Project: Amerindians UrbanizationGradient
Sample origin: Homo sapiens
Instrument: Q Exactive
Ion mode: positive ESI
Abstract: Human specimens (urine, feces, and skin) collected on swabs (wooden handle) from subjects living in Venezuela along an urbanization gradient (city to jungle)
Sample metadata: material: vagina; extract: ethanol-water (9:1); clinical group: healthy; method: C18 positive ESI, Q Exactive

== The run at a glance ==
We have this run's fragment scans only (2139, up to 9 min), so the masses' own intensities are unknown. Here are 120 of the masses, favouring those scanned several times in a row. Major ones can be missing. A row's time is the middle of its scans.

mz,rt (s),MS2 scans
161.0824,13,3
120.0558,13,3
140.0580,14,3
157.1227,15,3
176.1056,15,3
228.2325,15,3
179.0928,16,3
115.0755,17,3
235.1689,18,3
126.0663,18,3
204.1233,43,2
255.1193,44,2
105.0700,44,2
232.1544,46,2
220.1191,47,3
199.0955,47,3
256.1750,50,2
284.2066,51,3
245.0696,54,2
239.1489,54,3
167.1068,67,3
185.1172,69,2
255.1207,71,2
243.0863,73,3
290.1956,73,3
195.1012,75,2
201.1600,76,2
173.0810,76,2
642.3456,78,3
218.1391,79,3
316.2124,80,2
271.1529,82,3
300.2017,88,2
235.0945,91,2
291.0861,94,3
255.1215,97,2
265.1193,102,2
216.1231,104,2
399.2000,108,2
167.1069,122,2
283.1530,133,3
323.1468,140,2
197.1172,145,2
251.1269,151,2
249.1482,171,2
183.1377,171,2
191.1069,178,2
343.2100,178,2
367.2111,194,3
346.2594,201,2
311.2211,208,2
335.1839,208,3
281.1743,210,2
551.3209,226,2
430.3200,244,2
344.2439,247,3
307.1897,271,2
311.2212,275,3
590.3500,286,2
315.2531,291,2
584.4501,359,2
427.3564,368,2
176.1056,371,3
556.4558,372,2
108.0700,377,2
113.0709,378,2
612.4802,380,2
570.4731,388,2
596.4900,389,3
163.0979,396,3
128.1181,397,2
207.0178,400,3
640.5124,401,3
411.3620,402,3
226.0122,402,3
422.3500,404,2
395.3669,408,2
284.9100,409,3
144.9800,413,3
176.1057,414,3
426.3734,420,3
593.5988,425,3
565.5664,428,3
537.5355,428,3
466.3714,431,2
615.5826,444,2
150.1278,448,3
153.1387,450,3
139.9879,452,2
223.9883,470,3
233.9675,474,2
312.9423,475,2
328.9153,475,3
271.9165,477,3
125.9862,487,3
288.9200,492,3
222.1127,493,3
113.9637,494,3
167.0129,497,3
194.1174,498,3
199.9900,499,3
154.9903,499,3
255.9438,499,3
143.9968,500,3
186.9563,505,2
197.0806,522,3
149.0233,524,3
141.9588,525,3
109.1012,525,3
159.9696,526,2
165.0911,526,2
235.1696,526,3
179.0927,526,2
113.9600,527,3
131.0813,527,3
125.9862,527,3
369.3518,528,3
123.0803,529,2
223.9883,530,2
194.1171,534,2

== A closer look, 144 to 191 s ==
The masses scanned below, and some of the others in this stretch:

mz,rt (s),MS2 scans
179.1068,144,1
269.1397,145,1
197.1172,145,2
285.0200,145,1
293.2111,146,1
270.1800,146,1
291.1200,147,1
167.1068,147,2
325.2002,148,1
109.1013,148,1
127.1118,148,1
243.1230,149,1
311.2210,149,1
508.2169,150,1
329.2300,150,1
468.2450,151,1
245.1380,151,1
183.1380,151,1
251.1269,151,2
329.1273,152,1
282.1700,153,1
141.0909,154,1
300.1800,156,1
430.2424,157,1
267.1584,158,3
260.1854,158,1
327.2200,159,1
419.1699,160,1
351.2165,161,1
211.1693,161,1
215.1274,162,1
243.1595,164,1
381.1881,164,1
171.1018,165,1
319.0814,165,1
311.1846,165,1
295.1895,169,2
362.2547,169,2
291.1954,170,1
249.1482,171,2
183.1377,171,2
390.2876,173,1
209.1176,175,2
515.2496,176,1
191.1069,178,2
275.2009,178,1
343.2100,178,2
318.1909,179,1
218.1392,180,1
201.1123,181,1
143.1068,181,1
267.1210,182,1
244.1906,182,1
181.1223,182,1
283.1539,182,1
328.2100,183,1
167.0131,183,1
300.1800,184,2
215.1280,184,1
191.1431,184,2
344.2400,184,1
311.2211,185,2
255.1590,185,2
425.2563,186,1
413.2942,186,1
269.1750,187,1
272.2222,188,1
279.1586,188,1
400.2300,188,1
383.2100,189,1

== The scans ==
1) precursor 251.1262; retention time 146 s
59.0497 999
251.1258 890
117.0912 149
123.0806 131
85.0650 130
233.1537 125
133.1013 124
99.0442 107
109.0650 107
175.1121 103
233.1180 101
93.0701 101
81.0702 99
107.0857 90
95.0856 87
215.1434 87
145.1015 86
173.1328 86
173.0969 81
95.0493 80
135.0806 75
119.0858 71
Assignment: Tentative formulas, best first: C14H19O4+, score 0.81. The first would be C14H18O4 as [M+H]+. Under C14H19O4+: fragments: 233.1180 C14H17O3+, 175.1121 C12H15O+, 173.1328 C13H17+, 173.0969 C12H13O+, 145.1015 C11H13+, 119.0858 C9H11+, 117.0912 C6H13O2+, 109.0650 C7H9O+, 107.0857 C8H11+, 99.0442 C5H7O2+, 95.0856 C7H11+, 95.0493 C6H7O+, 93.0701 C7H9+, 85.0650 C5H9O+, 81.0702 C6H9+, 59.0497 C3H7O+.

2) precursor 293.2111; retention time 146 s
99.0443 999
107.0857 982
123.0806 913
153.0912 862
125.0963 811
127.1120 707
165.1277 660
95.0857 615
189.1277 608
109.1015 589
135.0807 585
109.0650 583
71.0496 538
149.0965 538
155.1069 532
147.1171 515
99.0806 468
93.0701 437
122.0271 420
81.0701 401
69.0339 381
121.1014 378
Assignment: Ion formula C18H29O3+; adduct and structure open.
Fragment ions:
- 69.0339 C4H5O+
- 71.0496 C4H7O+
- 81.0701 C6H9+
- 93.0701 C7H9+
- 95.0857 C7H11+
- 99.0443 C5H7O2+
- 99.0806 C6H11O+
- 107.0857 C8H11+
- 109.0650 C7H9O+
- 109.1015 C8H13+
- 127.1120 C8H15O+
- 147.1171 C11H15+
- 149.0965 C10H13O+
- 153.0912 C9H13O2+
- 155.1069 C9H15O2+
- 165.1277 C11H17O+
- 189.1277 C13H17O+

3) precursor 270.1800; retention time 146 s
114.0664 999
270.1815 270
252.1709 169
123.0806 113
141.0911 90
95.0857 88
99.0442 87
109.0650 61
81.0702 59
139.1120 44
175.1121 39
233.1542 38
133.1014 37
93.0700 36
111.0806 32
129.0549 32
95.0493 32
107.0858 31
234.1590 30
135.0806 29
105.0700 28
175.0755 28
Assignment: Likely formula C13H23N3O3 ([M+H]+, ion C13H24N3O3+).
Fragment ions:
- 81.0702 C6H9+
- 95.0857 C7H11+
- 99.0442 C5H7O2+
- 109.0650 C7H9O+
- 114.0664 C4H8N3O+
- 139.1120 C9H15O+
- 141.0911 C8H13O2+
- 252.1709 C13H22N3O2+ (H2O lost)
- 270.1815 precursor

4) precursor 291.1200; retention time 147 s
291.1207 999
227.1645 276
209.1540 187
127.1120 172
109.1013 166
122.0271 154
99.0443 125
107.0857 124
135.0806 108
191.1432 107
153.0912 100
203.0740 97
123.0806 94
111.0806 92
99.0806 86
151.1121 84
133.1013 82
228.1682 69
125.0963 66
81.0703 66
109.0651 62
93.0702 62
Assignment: Likely formula C14H20O5 ([M+Na]+, ion C14H20NaO5+).
Fragment ions:
- 81.0703 C6H9+
- 93.0702 C7H9+
- 99.0443 C5H7O2+
- 99.0806 C6H11O+
- 107.0857 C8H11+
- 109.0651 C7H9O+
- 109.1013 C8H13+
- 111.0806 C7H11O+
- 127.1120 C8H15O+
- 151.1121 C10H15O+
- 153.0912 C9H13O2+
- 291.1207 precursor

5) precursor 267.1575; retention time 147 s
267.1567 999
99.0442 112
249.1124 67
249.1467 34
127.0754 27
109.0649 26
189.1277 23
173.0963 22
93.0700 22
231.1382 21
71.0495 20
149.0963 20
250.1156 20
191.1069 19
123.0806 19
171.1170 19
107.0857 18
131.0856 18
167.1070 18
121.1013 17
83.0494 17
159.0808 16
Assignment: Neutral losses: H2O to 249.1467. Fragments with one fitting formula: 131.0856 C10H11+, 107.0857 C8H11+, 93.0700 C7H9+, 71.0495 C4H7O+.

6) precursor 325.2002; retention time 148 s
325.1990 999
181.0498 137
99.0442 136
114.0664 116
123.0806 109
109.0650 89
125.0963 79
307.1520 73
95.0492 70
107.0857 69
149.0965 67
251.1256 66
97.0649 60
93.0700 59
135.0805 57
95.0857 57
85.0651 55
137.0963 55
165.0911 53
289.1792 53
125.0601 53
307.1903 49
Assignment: Likely formula C18H28O5 ([M+H]+, ion C18H29O5+). This scan alone may not settle the call.
Fragment ions:
- 85.0651 C5H9O+
- 93.0700 C7H9+
- 95.0492 C6H7O+
- 95.0857 C7H11+
- 97.0649 C6H9O+
- 99.0442 C5H7O2+
- 107.0857 C8H11+
- 109.0650 C7H9O+
- 125.0601 C7H9O2+
- 137.0963 C9H13O+
- 149.0965 C10H13O+
- 165.0911 C10H13O2+
- 181.0498 C9H9O4+
- 289.1792 C18H25O3+ (2 H2O lost)
- 307.1903 C18H27O4+ (H2O lost)
- 325.1990 precursor

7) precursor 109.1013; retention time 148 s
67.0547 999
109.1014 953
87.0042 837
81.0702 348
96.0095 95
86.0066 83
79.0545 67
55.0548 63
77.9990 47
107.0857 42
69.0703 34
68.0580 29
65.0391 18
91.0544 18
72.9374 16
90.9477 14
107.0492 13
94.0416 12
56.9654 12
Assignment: Ion formula C8H13+; adduct and structure open.
Fragment ions:
- 55.0548 C4H7+ (C4H6 lost)
- 67.0547 C5H7+ (C3H6 lost)
- 79.0545 C6H7+ (C2H6 lost)
- 81.0702 C6H9+ (C2H4 lost)
- 109.1014 precursor

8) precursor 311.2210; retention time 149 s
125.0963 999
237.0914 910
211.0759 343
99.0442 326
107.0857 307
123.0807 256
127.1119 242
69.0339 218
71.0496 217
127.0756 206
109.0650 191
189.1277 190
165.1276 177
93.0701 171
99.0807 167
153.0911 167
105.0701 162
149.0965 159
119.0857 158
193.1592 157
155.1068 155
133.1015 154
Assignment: A weak lead: FA 18:3;O2, C18H30O4, [M+H]+.
Fragment ions:
- 69.0339 C4H5O+
- 71.0496 C4H7O+
- 93.0701 C7H9+
- 99.0442 C5H7O2+
- 99.0807 C6H11O+
- 105.0701 C8H9+
- 107.0857 C8H11+
- 109.0650 C7H9O+
- 119.0857 C9H11+
- 127.0756 C7H11O2+
- 127.1119 C8H15O+
- 149.0965 C10H13O+
- 153.0911 C9H13O2+
- 155.1068 C9H15O2+
- 165.1276 C11H17O+
- 193.1592 C13H21O+

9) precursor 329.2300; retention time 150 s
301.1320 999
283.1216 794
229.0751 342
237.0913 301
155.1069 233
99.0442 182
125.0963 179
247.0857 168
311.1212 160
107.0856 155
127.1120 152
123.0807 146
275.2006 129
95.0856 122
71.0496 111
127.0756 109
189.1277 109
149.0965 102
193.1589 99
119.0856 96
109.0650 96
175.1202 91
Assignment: Ion formula probably C18H33O5+. This ion alone may not settle the call. Much of the strong signal is not assigned to this ion.

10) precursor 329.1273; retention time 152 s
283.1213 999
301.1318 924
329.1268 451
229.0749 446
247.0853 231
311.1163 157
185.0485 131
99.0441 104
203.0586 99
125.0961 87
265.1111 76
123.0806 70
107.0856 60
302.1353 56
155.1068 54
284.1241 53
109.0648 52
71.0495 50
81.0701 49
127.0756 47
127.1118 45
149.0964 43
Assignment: Reads as metal adduct ion. This scan alone may not settle the call.

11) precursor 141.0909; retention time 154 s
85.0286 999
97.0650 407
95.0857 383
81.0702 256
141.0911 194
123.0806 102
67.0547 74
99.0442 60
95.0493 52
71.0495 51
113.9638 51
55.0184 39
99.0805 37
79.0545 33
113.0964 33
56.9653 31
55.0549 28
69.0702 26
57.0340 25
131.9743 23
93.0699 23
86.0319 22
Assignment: Likely formula C8H12O2 ([M+H]+, ion C8H13O2+).
Fragment ions:
- 67.0547 C5H7+ (C3H6O2 lost)
- 71.0495 C4H7O+ (C4H6O lost)
- 81.0702 C6H9+ (C2H4O2 lost)
- 85.0286 C4H5O2+ (C4H8 lost)
- 95.0493 C6H7O+ (C2H6O lost)
- 95.0857 C7H11+ (CH2O2 lost)
- 97.0650 C6H9O+ (C2H4O lost)
- 99.0442 C5H7O2+ (C3H6 lost)
- 141.0911 precursor

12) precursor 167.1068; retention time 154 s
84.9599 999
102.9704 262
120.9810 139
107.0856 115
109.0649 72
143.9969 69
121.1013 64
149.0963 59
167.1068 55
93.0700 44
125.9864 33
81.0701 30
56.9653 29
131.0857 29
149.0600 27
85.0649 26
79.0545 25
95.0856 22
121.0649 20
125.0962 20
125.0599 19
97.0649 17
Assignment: Likely formula C10H14O2 ([M+H]+, ion C10H15O2+). Much of the strong signal is not assigned to this ion.

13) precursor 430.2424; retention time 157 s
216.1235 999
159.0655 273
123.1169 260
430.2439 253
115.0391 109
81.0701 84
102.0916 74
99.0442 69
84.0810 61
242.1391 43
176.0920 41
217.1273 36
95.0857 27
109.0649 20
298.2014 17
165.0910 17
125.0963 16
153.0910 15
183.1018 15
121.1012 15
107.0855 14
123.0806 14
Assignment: [M+H]+ of C21H35NO8, probably COC(=O)CCC(=O)OCCN1C(C)(C)CC(OC(=O)CCC(=O)OC)CC1(C)C. Class: Carboxylic acids and derivatives.
Possible structures for C21H35NO8 [M+H]+ (probability):
- COC(=O)CCC(=O)OCCN1C(C)(C)CC(OC(=O)CCC(=O)OC)CC1(C)C (0.77)
- not listed (0.23)
Fragment ions:
- 81.0701 C6H9+
- 84.0810 C5H10N+ tetrahydropyridinium (piperidine type)
- 99.0442 C5H7O2+
- 102.0916 C5H12NO+
- 115.0391 C5H7O3+ (*C(=O)CCC(=O)OC)
- 123.1169 C9H15+
- 159.0655 C7H11O4+ (*CCOC(=O)CCC(=O)OC)
- 176.0920 C7H14NO4+
- 216.1235 C10H18NO4+
- 242.1391 C12H20NO4+
- 430.2439 precursor

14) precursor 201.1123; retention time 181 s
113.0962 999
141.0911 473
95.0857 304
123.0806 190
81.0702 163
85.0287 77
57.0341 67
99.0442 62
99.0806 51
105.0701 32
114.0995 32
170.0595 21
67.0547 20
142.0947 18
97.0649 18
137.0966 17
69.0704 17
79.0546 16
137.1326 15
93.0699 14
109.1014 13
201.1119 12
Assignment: Likely formula C10H16O4 ([M+H]+, ion C10H17O4+).
Fragment ions:
- 57.0341 C3H5O+
- 81.0702 C6H9+
- 85.0287 C4H5O2+
- 95.0857 C7H11+
- 99.0442 C5H7O2+
- 99.0806 C6H11O+
- 113.0962 C7H13O+ (C3H4O3 lost)
- 141.0911 C8H13O2+ (C2H4O2 lost)
- 201.1119 precursor

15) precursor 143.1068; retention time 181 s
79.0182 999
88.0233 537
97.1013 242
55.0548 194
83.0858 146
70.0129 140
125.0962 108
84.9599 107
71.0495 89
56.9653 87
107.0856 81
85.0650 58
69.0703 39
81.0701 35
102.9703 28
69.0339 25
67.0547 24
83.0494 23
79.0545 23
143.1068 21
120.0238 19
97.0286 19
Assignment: Likely formula C8H14O2 ([M+H]+, ion C8H15O2+). Much of the strong signal is not assigned to this ion.

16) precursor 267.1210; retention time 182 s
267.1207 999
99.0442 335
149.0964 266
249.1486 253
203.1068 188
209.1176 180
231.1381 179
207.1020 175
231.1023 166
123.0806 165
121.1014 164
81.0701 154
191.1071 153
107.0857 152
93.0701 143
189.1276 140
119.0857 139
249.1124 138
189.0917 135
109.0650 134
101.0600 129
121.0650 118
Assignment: Likely formula C12H20O5 ([M+Na]+, ion C12H20NaO5+). This scan alone may not settle the call.
Fragment ions:
- 81.0701 C6H9+
- 93.0701 C7H9+
- 99.0442 C5H7O2+
- 101.0600 C5H9O2+
- 107.0857 C8H11+
- 109.0650 C7H9O+
- 119.0857 C9H11+
- 121.0650 C8H9O+
- 149.0964 C10H13O+
- 189.0917 C12H13O2+
- 191.1071 C12H15O2+
- 207.1020 C12H15O3+
- 209.1176 C12H17O3+
- 267.1207 precursor

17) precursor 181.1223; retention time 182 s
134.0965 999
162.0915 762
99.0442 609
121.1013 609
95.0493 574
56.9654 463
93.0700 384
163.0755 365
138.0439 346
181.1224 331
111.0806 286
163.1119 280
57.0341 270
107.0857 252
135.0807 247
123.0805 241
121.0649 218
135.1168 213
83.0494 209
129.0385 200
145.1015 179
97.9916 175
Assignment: Ion formula C11H17O2+; adduct and structure open. May be an in-source fragment.
Fragment ions:
- 57.0341 C3H5O+
- 83.0494 C5H7O+ (C6H10O lost)
- 93.0700 C7H9+ (C4H8O2 lost)
- 95.0493 C6H7O+ (C5H10O lost)
- 99.0442 C5H7O2+ (C6H10 lost)
- 107.0857 C8H11+ (C3H6O2 lost)
- 111.0806 C7H11O+ (C4H6O lost)
- 121.0649 C8H9O+ (C3H8O lost)
- 135.1168 C10H15+ (CH2O2 lost)
- 145.1015 C11H13+ (2 H2O lost)
- 163.1119 C11H15O+ (H2O lost)
- 181.1224 precursor

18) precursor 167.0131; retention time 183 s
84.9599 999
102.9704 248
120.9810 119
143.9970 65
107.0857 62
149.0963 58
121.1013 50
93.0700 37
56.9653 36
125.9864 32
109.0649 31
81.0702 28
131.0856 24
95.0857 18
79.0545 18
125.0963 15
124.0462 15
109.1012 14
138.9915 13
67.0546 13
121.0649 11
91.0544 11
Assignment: Reads as inorganic or metal-containing ion.

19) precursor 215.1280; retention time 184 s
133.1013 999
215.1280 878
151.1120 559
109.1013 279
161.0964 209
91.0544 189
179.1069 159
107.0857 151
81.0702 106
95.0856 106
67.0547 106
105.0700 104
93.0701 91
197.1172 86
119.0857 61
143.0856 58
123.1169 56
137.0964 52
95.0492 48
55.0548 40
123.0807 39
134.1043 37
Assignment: A weak lead: FA 11:2;O2, C11H18O4, [M+H]+.
Fragment ions:
- 55.0548 C4H7+
- 67.0547 C5H7+
- 81.0702 C6H9+
- 91.0544 C7H7+
- 93.0701 C7H9+
- 95.0492 C6H7O+
- 95.0856 C7H11+
- 105.0700 C8H9+
- 107.0857 C8H11+
- 109.1013 C8H13+
- 119.0857 C9H11+
- 123.1169 C9H15+ (C2H4O4 lost)
- 137.0964 C9H13O+ (C2H6O3 lost)
- 143.0856 C11H11+
- 151.1120 C10H15O+ (CH2O2 + H2O lost)
- 161.0964 C11H13O+ (3 H2O lost)
- 179.1069 C11H15O2+ (2 H2O lost)
- 197.1172 C11H17O3+ (H2O lost)
- 215.1280 precursor

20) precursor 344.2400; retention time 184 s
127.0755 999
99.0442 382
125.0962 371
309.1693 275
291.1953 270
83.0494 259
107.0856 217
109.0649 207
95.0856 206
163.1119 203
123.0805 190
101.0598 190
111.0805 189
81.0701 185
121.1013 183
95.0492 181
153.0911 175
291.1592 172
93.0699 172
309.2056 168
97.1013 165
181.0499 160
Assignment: Fragments with one fitting formula: 107.0856 C8H11+, 97.1013 C7H13+, 95.0856 C7H11+, 93.0699 C7H9+, 81.0701 C6H9+.

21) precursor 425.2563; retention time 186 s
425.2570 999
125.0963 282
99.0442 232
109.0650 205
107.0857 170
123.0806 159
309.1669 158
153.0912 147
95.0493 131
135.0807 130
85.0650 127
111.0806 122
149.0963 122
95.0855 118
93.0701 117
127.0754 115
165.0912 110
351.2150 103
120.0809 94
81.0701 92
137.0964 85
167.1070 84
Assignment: Fragments with one fitting formula: 120.0809 C8H10N+, 107.0857 C8H11+, 95.0855 C7H11+, 93.0701 C7H9+, 81.0701 C6H9+. Commonly read as 120.0809 (phenylalanine immonium), though other structures fit.

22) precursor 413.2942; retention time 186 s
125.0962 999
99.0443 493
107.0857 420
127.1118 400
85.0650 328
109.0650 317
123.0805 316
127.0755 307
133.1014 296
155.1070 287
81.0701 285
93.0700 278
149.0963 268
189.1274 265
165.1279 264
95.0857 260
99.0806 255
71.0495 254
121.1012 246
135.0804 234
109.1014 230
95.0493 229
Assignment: Fragments with one fitting formula: 109.1014 C8H13+, 107.0857 C8H11+, 95.0857 C7H11+, 93.0700 C7H9+, 81.0701 C6H9+, 71.0495 C4H7O+.

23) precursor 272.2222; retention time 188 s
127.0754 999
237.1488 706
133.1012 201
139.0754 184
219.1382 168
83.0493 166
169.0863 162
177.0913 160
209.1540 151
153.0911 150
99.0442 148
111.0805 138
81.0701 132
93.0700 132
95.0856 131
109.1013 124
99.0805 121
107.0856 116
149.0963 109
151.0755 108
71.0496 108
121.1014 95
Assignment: Likely formula C15H26O3 ([M+NH4]+, ion C15H30NO3+).
Fragment ions:
- 71.0496 C4H7O+
- 81.0701 C6H9+
- 83.0493 C5H7O+
- 93.0700 C7H9+
- 95.0856 C7H11+
- 99.0442 C5H7O2+
- 99.0805 C6H11O+
- 107.0856 C8H11+
- 109.1013 C8H13+
- 111.0805 C7H11O+
- 127.0754 C7H11O2+
- 139.0754 C8H11O2+
- 149.0963 C10H13O+
- 209.1540 C13H21O2+

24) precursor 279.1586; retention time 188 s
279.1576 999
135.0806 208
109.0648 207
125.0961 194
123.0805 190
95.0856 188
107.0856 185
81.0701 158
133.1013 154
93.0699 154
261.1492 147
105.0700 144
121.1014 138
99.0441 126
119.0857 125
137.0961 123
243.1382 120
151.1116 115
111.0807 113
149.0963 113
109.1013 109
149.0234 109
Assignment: Ion formula C16H23O4+; adduct and structure open. This scan alone may not settle the call.
Fragment ions:
- 81.0701 C6H9+
- 93.0699 C7H9+
- 95.0856 C7H11+
- 99.0441 C5H7O2+
- 105.0700 C8H9+
- 107.0856 C8H11+
- 109.0648 C7H9O+
- 109.1013 C8H13+
- 111.0807 C7H11O+
- 119.0857 C9H11+
- 137.0961 C9H13O+
- 149.0234 C8H5O3+
- 149.0963 C10H13O+
- 151.1116 C10H15O+
- 243.1382 C16H19O2+ (2 H2O lost)
- 261.1492 C16H21O3+ (H2O lost)
- 279.1576 precursor

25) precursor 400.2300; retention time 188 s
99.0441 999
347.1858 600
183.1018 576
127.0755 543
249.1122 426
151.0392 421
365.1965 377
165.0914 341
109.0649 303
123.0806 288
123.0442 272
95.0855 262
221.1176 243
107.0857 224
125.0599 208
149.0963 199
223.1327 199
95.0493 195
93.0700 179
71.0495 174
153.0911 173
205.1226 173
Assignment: Fragments with one fitting formula: 107.0857 C8H11+, 95.0855 C7H11+, 93.0700 C7H9+, 71.0495 C4H7O+.

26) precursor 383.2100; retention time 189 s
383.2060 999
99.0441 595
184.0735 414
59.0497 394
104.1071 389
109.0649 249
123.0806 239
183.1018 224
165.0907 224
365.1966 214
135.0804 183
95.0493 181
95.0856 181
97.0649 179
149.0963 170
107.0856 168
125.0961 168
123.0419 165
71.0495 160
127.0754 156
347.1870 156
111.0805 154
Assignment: Tentative formulas, best first: C21H27N4O3+, score 0.09. Fragments with one fitting formula: 107.0856 C8H11+, 104.1071 C5H14NO+, 95.0856 C7H11+, 59.0497 C3H7O+. Commonly read as 104.1071 (choline), though other structures fit.

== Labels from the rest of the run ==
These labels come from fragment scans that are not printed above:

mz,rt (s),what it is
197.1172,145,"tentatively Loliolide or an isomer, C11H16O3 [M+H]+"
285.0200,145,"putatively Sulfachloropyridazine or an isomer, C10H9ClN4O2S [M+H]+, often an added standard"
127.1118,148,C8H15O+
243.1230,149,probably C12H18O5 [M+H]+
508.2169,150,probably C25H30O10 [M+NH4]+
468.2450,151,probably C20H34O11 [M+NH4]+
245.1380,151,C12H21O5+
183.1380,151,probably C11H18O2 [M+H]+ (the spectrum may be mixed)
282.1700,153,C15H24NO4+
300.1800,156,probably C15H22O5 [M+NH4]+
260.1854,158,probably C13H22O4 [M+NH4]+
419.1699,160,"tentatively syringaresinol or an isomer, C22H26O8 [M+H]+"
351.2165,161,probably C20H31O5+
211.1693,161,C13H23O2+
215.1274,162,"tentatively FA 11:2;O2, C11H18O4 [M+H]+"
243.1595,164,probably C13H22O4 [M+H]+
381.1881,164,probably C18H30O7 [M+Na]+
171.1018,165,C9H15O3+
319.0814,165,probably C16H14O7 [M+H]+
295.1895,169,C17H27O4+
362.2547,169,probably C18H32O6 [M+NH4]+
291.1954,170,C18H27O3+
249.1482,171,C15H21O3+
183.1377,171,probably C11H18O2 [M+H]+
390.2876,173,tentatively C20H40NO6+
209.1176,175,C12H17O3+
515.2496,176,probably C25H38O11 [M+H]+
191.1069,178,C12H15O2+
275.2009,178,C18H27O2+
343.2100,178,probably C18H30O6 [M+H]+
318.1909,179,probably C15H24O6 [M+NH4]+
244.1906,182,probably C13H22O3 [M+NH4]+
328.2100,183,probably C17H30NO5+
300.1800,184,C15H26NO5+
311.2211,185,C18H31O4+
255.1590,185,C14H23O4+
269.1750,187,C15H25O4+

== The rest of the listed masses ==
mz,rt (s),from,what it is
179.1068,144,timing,probably [M+H-H2O]+ of the molecule that gives 197.1172 (tentatively Loliolide or an isomer)
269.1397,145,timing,probably [M+H]+ of the molecule that gives 291.1200 (C14H20O5)
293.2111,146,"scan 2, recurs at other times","C18H29O3+ (perhaps background, or a peak's tail)"
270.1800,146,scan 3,probably C13H23N3O3 [M+H]+
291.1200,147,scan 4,probably C14H20O5 [M+Na]+
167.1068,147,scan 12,probably C10H14O2 [M+H]+ (the spectrum may be mixed)
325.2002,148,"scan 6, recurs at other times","probably C18H28O5 [M+H]+ (perhaps background, or a peak's tail)"
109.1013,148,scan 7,C8H13+
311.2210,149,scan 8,"tentatively FA 18:3;O2, C18H30O4 [M+H]+"
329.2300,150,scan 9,tentatively C18H33O5+ (the spectrum may be mixed)
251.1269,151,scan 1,unassigned
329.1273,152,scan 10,probably a metal adduct ion
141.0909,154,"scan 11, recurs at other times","probably C8H12O2 [M+H]+ (perhaps background, or a peak's tail)"
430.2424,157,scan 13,"likely COC(=O)CCC(=O)OCCN1C(C)(C)CC(OC(=O)CCC(=O)OC)CC1(C)C, C21H35NO8 [M+H]+, usually a lab contaminant"
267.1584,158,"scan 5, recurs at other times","unassigned (perhaps background, or a peak's tail)"
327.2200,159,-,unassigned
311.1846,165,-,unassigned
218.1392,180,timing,probably [M+NH4]+ of the molecule that gives 201.1123 (C10H16O4)
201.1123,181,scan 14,probably C10H16O4 [M+H]+
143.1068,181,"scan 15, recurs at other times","probably C8H14O2 [M+H]+ (the spectrum may be mixed) (perhaps background, or a peak's tail)"
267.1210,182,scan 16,probably C12H20O5 [M+Na]+
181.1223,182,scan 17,C11H17O2+
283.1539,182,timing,probably [M+H-H2O]+ of the molecule that gives 318.1909 (C15H24O6)
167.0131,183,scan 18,probably an inorganic or metal-containing ion
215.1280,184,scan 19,"tentatively FA 11:2;O2, C11H18O4 [M+H]+"
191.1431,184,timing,probably [M+H-2H2O]+ of the molecule that gives 244.1906 (C13H22O3)
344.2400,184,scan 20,unassigned
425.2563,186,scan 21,unassigned
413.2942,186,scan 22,unassigned
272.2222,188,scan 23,probably C15H26O3 [M+NH4]+
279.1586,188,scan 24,probably C16H23O4+
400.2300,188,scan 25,unassigned
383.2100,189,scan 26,unassigned

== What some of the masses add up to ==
- At 145 s, 2 masses probably come from one molecule, tentatively Loliolide or an isomer (C11H16O3): 197.1172 [M+H]+ and 179.1068 [M+H-H2O]+.
- At 147 s, 2 masses probably come from one molecule, C14H20O5: 291.1200 [M+Na]+ and 269.1397 [M+H]+.
- At 179 s, 2 masses probably come from one molecule, C15H24O6: 318.1909 [M+NH4]+ and 283.1539 [M+H-H2O]+.
- At 181 s, 2 masses probably come from one molecule, C10H16O4: 201.1123 [M+H]+ and 218.1392 [M+NH4]+.
- At 182 s, 2 masses probably come from one molecule, C13H22O3: 244.1906 [M+NH4]+ and 191.1431 [M+H-2H2O]+.